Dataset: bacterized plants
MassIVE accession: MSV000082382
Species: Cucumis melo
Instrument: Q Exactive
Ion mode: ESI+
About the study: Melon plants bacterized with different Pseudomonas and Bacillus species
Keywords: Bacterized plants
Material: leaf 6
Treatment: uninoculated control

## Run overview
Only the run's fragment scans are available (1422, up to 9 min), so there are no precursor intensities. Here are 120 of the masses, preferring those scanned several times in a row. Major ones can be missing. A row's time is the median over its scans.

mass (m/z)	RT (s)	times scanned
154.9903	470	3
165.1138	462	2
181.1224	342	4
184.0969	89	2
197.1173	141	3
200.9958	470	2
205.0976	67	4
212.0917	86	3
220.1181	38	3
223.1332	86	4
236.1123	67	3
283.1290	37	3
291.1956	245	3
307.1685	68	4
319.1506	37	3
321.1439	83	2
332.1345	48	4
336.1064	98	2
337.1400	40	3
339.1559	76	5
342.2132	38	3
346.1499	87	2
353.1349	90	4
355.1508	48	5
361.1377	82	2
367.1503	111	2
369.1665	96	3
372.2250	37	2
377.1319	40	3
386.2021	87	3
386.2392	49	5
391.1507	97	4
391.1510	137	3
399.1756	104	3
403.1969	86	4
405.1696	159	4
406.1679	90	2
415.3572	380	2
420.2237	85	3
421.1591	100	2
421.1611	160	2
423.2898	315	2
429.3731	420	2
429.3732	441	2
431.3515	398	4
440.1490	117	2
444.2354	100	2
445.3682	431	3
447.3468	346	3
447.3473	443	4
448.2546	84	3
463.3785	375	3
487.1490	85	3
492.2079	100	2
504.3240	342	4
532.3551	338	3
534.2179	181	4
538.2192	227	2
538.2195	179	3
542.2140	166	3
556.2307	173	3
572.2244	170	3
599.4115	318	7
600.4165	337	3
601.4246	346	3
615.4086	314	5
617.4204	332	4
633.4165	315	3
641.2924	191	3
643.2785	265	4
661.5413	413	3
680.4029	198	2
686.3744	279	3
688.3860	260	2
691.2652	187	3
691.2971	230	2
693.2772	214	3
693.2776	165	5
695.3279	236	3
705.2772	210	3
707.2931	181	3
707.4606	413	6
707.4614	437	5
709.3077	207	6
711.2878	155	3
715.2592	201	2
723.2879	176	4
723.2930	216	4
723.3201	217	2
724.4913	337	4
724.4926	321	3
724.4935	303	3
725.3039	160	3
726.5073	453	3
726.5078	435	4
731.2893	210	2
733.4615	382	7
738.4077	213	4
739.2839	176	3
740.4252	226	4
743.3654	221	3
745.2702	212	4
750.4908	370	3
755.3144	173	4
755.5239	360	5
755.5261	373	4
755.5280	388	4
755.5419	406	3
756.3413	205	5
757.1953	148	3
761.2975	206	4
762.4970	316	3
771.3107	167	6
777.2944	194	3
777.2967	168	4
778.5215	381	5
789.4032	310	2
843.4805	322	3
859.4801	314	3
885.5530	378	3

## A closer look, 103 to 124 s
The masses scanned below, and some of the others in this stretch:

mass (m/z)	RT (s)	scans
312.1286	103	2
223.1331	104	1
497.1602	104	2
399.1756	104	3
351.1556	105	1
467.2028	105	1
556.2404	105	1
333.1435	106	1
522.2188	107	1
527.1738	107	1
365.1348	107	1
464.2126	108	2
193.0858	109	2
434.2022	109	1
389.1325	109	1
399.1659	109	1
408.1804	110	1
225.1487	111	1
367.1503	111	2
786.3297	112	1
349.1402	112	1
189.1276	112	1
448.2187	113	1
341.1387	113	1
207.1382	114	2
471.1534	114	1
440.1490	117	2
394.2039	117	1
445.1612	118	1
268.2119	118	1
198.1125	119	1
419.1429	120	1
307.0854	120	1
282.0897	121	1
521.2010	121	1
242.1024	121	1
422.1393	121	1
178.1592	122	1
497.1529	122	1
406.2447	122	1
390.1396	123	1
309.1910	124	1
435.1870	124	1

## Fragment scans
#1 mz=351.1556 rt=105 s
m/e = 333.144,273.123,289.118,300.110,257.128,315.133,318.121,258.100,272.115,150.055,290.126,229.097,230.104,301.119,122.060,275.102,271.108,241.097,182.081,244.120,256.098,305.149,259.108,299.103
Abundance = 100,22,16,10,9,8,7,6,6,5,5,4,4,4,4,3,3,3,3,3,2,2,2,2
Likely formula C17H22N2O6 ([M+H]+, ion C17H23N2O6+).
Annotated peaks: 150.055 = C8H8NO2+; 229.097 = C13H13N2O2+; 257.128 = C15H17N2O2+ (loss of C2H6O4); 273.123 = C15H17N2O3+ (loss of C2H6O3); 289.118 = C15H17N2O4+ (loss of C2H6O2); 300.110 = C16H16N2O4+•; 315.133 = C17H19N2O4+ (loss of 2 H2O); 333.144 = C17H21N2O5+ (loss of H2O)

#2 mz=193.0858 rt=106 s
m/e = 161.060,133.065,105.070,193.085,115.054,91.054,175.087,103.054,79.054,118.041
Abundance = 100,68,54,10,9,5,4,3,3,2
Composition C11H13O3+; not identified further. Likely class: Phenols.
Annotated peaks: 91.054 = C7H7+; 105.070 = C8H9+ (loss of C3H4O3); 115.054 = C9H7+ (loss of C2H6O3); 133.065 = C9H9O+ (loss of C2H4O2); 161.060 = C10H9O2+ (loss of CH4O); 193.085 = C11H13O3+ precursor

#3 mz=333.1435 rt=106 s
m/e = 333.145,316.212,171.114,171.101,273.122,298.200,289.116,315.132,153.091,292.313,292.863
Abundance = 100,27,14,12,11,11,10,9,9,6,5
Tentative composition C17H21N2O5+. Another ion of the same compound would help confirm this.

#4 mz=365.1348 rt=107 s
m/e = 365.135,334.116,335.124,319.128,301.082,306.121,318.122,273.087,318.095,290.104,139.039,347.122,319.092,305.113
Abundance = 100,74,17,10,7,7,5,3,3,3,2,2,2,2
Tentative composition C17H21N2O7+.
Annotated peaks: 273.087 = C14H13N2O4+ (loss of C3H8O3); 301.082 = C15H13N2O5+; 319.128 = C16H19N2O5+ (loss of CH2O2); 334.116 = C16H18N2O6+•; 335.124 = C16H19N2O6+ (loss of CH2O); 365.135 = C17H21N2O7+ precursor

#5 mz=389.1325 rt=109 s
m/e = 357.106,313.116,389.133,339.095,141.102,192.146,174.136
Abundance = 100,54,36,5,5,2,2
Likely formula C17H22N2O7 ([M+Na]+, ion C17H22N2NaO7+). Another ion of the same compound would help confirm this.
Annotated peaks: 141.102 = C7H13N2O+; 313.116 = C15H18N2NaO4+ (loss of C2H4O3); 357.106 = C16H18N2NaO6+ (loss of CH4O); 389.133 = C17H22N2NaO7+ precursor

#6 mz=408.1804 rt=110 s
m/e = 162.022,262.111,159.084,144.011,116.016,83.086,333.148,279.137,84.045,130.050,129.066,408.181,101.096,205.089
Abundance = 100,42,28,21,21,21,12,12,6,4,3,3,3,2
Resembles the [M+H]+ spectrum of S-hexyl-glutathione (CCCCCCSCC(NC(=O)CCC(N)C(=O)O)C(=O)NCC(=O)O, m/z 392.1850); the precursor differs by +O. Likely C16H29N3O7S, observed as [M+H]+. Treat the relationship as a lead only.
Annotated peaks: 83.086 = C6H11+; 84.045 = C4H6NO+; 101.096 = C6H13O+; 116.016 = C4H6NOS+; 129.066 = C5H9N2O2+; 130.050 = C5H8NO3+; 144.011 = C5H6NO2S+; 159.084 = C8H15OS+; 162.022 = C5H8NO3S+; 205.089 = C9H17O3S+; 262.111 = C11H20NO4S+; 279.137 = C11H23N2O4S+; 333.148 = C14H25N2O5S+ (loss of C2H5NO2); 408.181 = C16H30N3O7S+ precursor

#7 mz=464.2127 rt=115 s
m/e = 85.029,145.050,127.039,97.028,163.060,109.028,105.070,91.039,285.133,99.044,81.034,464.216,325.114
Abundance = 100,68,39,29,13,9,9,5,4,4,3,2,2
Likely formula C20H30O11 ([M+NH4]+, ion C20H34NO11+).
Annotated peaks: 85.029 = C4H5O2+; 91.039 = C3H7O3+; 97.028 = C5H5O2+; 105.070 = C8H9+; 109.028 = C6H5O2+; 127.039 = C6H7O3+; 145.050 = C6H9O4+; 163.060 = C6H11O5+; 464.216 = C20H34NO11+ precursor
Possible structures for C20H30O11 [M+NH4]+ (probability): 0.13 OCC1OC(OCC2OC(OCCc3ccccc3)C(O)C(O)C2O)C(O)C(O)C1O; 0.07 Phenethyl sophoroside, OCC1OC(OC2C(OCCc3ccccc3)OC(CO)C(O)C2O)C(O)C(O)C1O; 0.80 something else

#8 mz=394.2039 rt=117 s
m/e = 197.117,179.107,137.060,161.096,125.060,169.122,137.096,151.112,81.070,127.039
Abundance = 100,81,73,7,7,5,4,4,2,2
Tentative formulas, best first: C21H32NO4S+ 0.35. Small ions: 125.060 C7H9O2+.

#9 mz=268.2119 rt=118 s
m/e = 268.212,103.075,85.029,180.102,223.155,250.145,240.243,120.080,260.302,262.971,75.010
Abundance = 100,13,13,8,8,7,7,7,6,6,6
Tentative composition C12H30NO5+. A better scan would help confirm this.

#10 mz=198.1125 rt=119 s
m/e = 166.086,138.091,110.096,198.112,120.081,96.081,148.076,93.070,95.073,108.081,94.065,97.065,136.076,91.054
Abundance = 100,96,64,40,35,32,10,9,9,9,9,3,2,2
Likely formula C10H15NO3 ([M+H]+, ion C10H16NO3+).
Annotated peaks: 93.070 = C7H9+; 94.065 = C6H8N+; 96.081 = C6H10N+; 108.081 = C7H10N+ (loss of C3H6O3); 110.096 = C7H12N+ (loss of C3H4O3); 120.081 = C8H10N+ (loss of C2H6O3); 138.091 = C8H12NO+ (loss of C2H4O2); 148.076 = C9H10NO+; 166.086 = C9H12NO2+ (loss of CH4O); 198.112 = C10H16NO3+ precursor

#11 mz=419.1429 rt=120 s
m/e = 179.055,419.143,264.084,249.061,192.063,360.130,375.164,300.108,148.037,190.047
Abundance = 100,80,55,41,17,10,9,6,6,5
Tentative composition C18H24N2NaO8+. Another ion of the same compound would help confirm this.
Annotated peaks: 148.037 = C6H7NNaO2+; 179.055 = C6H11O6+; 190.047 = C8H9NNaO3+; 192.063 = C8H11NNaO3+; 249.061 = C9H13O8+; 264.084 = C11H15NNaO5+; 300.108 = C13H18NO7+; 419.143 = C18H24N2NaO8+ precursor

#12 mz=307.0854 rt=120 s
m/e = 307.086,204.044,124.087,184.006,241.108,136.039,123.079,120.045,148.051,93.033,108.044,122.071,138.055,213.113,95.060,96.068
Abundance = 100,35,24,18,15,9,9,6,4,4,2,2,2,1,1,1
[M+H]+ of C13H14N4O3S, probably Cc1cc(C)nc(NS(=O)(=O)c2ccc(NC=O)cc2)n1. Likely class: Benzene and substituted derivatives.
Annotated peaks: 93.033 = C6H5O+; 108.044 = C6H6NO+; 120.045 = C7H6NO+ from *c1ccc(NC=O)cc1; 122.071 = C6H8N3+ from *Nc1nc(C)cc(C)n1; 123.079 = C6H9N3+•; 124.087 = C6H10N3+ from *Nc1nc(C)cc(C)n1; 136.039 = C7H6NO2+; 138.055 = C7H8NO2+; 148.051 = C7H6N3O+; 184.006 = C7H6NO3S+ from *S(=O)(=O)c1ccc(NC=O)cc1; 204.044 = C6H10N3O3S+; 241.108 = C13H13N4O+ (loss of H2O2S); 307.086 = C13H15N4O3S+ precursor
Possible structures for C13H14N4O3S [M+H]+ (probability): 0.73 Cc1cc(C)nc(NS(=O)(=O)c2ccc(NC=O)cc2)n1; 0.27 something else

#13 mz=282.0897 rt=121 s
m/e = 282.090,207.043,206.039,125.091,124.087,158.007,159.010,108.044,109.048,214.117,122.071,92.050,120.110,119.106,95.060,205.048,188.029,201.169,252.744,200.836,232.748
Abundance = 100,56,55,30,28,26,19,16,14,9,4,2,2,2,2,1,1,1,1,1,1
Small ions: 124.087 C6H10N3+, 122.071 C6H8N3+, 108.044 C6H6NO+.

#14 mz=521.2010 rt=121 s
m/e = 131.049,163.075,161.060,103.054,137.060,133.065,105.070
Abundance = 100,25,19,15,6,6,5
Composition C26H33O11+; not identified further.
Annotated peaks: 103.054 = C8H7+; 105.070 = C8H9+; 131.049 = C9H7O+; 133.065 = C9H9O+; 137.060 = C8H9O2+; 161.060 = C10H9O2+; 163.075 = C10H11O2+

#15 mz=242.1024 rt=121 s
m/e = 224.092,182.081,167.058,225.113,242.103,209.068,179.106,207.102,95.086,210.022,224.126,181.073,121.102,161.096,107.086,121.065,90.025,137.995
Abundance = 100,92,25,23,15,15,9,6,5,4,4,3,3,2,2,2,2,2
Likely formula C11H15NO5 ([M+H]+, ion C11H16NO5+).
Annotated peaks: 95.086 = C7H11+; 167.058 = C8H9NO3+•; 182.081 = C9H12NO3+ (loss of C2H4O2); 209.068 = C10H11NO4+•; 224.092 = C11H14NO4+ (loss of H2O); 242.103 = C11H16NO5+ precursor

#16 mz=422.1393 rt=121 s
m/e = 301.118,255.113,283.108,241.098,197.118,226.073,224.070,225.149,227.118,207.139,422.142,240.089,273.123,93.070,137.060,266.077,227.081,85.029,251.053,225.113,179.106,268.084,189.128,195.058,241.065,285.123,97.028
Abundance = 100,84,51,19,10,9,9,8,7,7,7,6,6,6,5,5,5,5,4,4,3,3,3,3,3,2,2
Composition C19H24N3O6S+; not identified further.
Annotated peaks: 85.029 = C4H5O2+; 93.070 = C7H9+; 137.060 = C8H9O2+; 197.118 = C11H17O3+; 207.139 = C13H19O2+; 225.149 = C13H21O3+; 227.081 = C13H11N2O2+; 227.118 = C14H15N2O+; 241.098 = C14H13N2O2+; 251.053 = C16H11OS+; 255.113 = C15H15N2O2+; 266.077 = C11H12N3O5+; 273.123 = C15H17N2O3+; 283.108 = C16H15N2O3+; 301.118 = C16H17N2O4+; 422.142 = C19H24N3O6S+ precursor

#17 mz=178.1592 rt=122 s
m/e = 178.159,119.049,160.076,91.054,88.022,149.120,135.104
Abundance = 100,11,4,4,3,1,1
Tentative composition C12H20N+.

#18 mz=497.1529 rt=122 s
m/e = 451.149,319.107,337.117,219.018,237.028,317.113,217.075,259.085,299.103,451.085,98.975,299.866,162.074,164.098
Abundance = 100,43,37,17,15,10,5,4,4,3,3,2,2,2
Tentative formulas, best first: C21H29N4O6S2+ 0.14. Losses from the precursor: CH2O2 to 451.149.

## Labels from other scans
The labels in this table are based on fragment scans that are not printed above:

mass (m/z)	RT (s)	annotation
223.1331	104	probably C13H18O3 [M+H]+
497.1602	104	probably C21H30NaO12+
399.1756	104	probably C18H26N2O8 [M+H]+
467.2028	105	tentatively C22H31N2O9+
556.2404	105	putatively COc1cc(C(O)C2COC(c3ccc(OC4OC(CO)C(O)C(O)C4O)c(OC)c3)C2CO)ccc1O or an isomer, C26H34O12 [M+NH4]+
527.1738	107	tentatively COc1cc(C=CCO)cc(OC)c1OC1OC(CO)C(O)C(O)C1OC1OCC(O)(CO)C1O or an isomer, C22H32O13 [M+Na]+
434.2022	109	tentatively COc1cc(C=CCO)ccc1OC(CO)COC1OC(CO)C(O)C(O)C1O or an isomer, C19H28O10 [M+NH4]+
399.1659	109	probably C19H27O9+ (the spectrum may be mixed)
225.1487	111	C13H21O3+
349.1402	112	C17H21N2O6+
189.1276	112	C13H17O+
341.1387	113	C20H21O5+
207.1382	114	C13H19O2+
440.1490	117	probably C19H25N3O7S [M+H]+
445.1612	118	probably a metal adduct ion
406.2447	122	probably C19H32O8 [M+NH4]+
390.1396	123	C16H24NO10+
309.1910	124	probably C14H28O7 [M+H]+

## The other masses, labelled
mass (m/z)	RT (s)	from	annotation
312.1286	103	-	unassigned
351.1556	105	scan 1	probably C17H22N2O6 [M+H]+
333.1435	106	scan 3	tentatively C17H21N2O5+
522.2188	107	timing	probably [M+NH4]+ of the molecule that gives 527.1738 (C22H32O13)
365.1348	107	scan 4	tentatively C17H21N2O7+
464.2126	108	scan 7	probably C20H30O11 [M+NH4]+
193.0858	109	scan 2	C11H13O3+
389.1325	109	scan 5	probably C17H22N2O7 [M+Na]+
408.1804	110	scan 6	probably C16H29N3O7S [M+H]+
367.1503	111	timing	probably [M+H]+ of the molecule that gives 389.1325 (C17H22N2O7)
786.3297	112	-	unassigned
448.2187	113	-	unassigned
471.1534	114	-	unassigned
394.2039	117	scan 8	unassigned
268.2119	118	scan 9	tentatively C12H30NO5+
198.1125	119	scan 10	probably C10H15NO3 [M+H]+
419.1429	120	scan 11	tentatively C18H24N2NaO8+
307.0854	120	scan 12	likely Cc1cc(C)nc(NS(=O)(=O)c2ccc(NC=O)cc2)n1, C13H14N4O3S [M+H]+
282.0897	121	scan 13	unassigned
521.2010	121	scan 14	C26H33O11+
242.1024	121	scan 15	probably C11H15NO5 [M+H]+
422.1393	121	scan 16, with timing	probably [M+H-H2O]+ of the molecule that gives 440.1490 (C19H25N3O7S)
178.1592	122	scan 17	tentatively C12H20N+
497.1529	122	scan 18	unassigned
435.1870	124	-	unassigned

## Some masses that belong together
- At 107 s, 2 masses probably come from one molecule, tentatively COc1cc(C=CCO)cc(OC)c1OC1OC(CO)C(O)C(O)C1OC1OCC(O)(CO)C1O or an isomer (C22H32O13): 527.1738 [M+Na]+ and 522.2188 [M+NH4]+.
- At 109 s, 2 masses probably come from one molecule, C17H22N2O7: 389.1325 [M+Na]+ and 367.1503 [M+H]+.
- At 117 s, 2 masses probably come from one molecule, C19H25N3O7S: 440.1490 [M+H]+ and 422.1393 [M+H-H2O]+.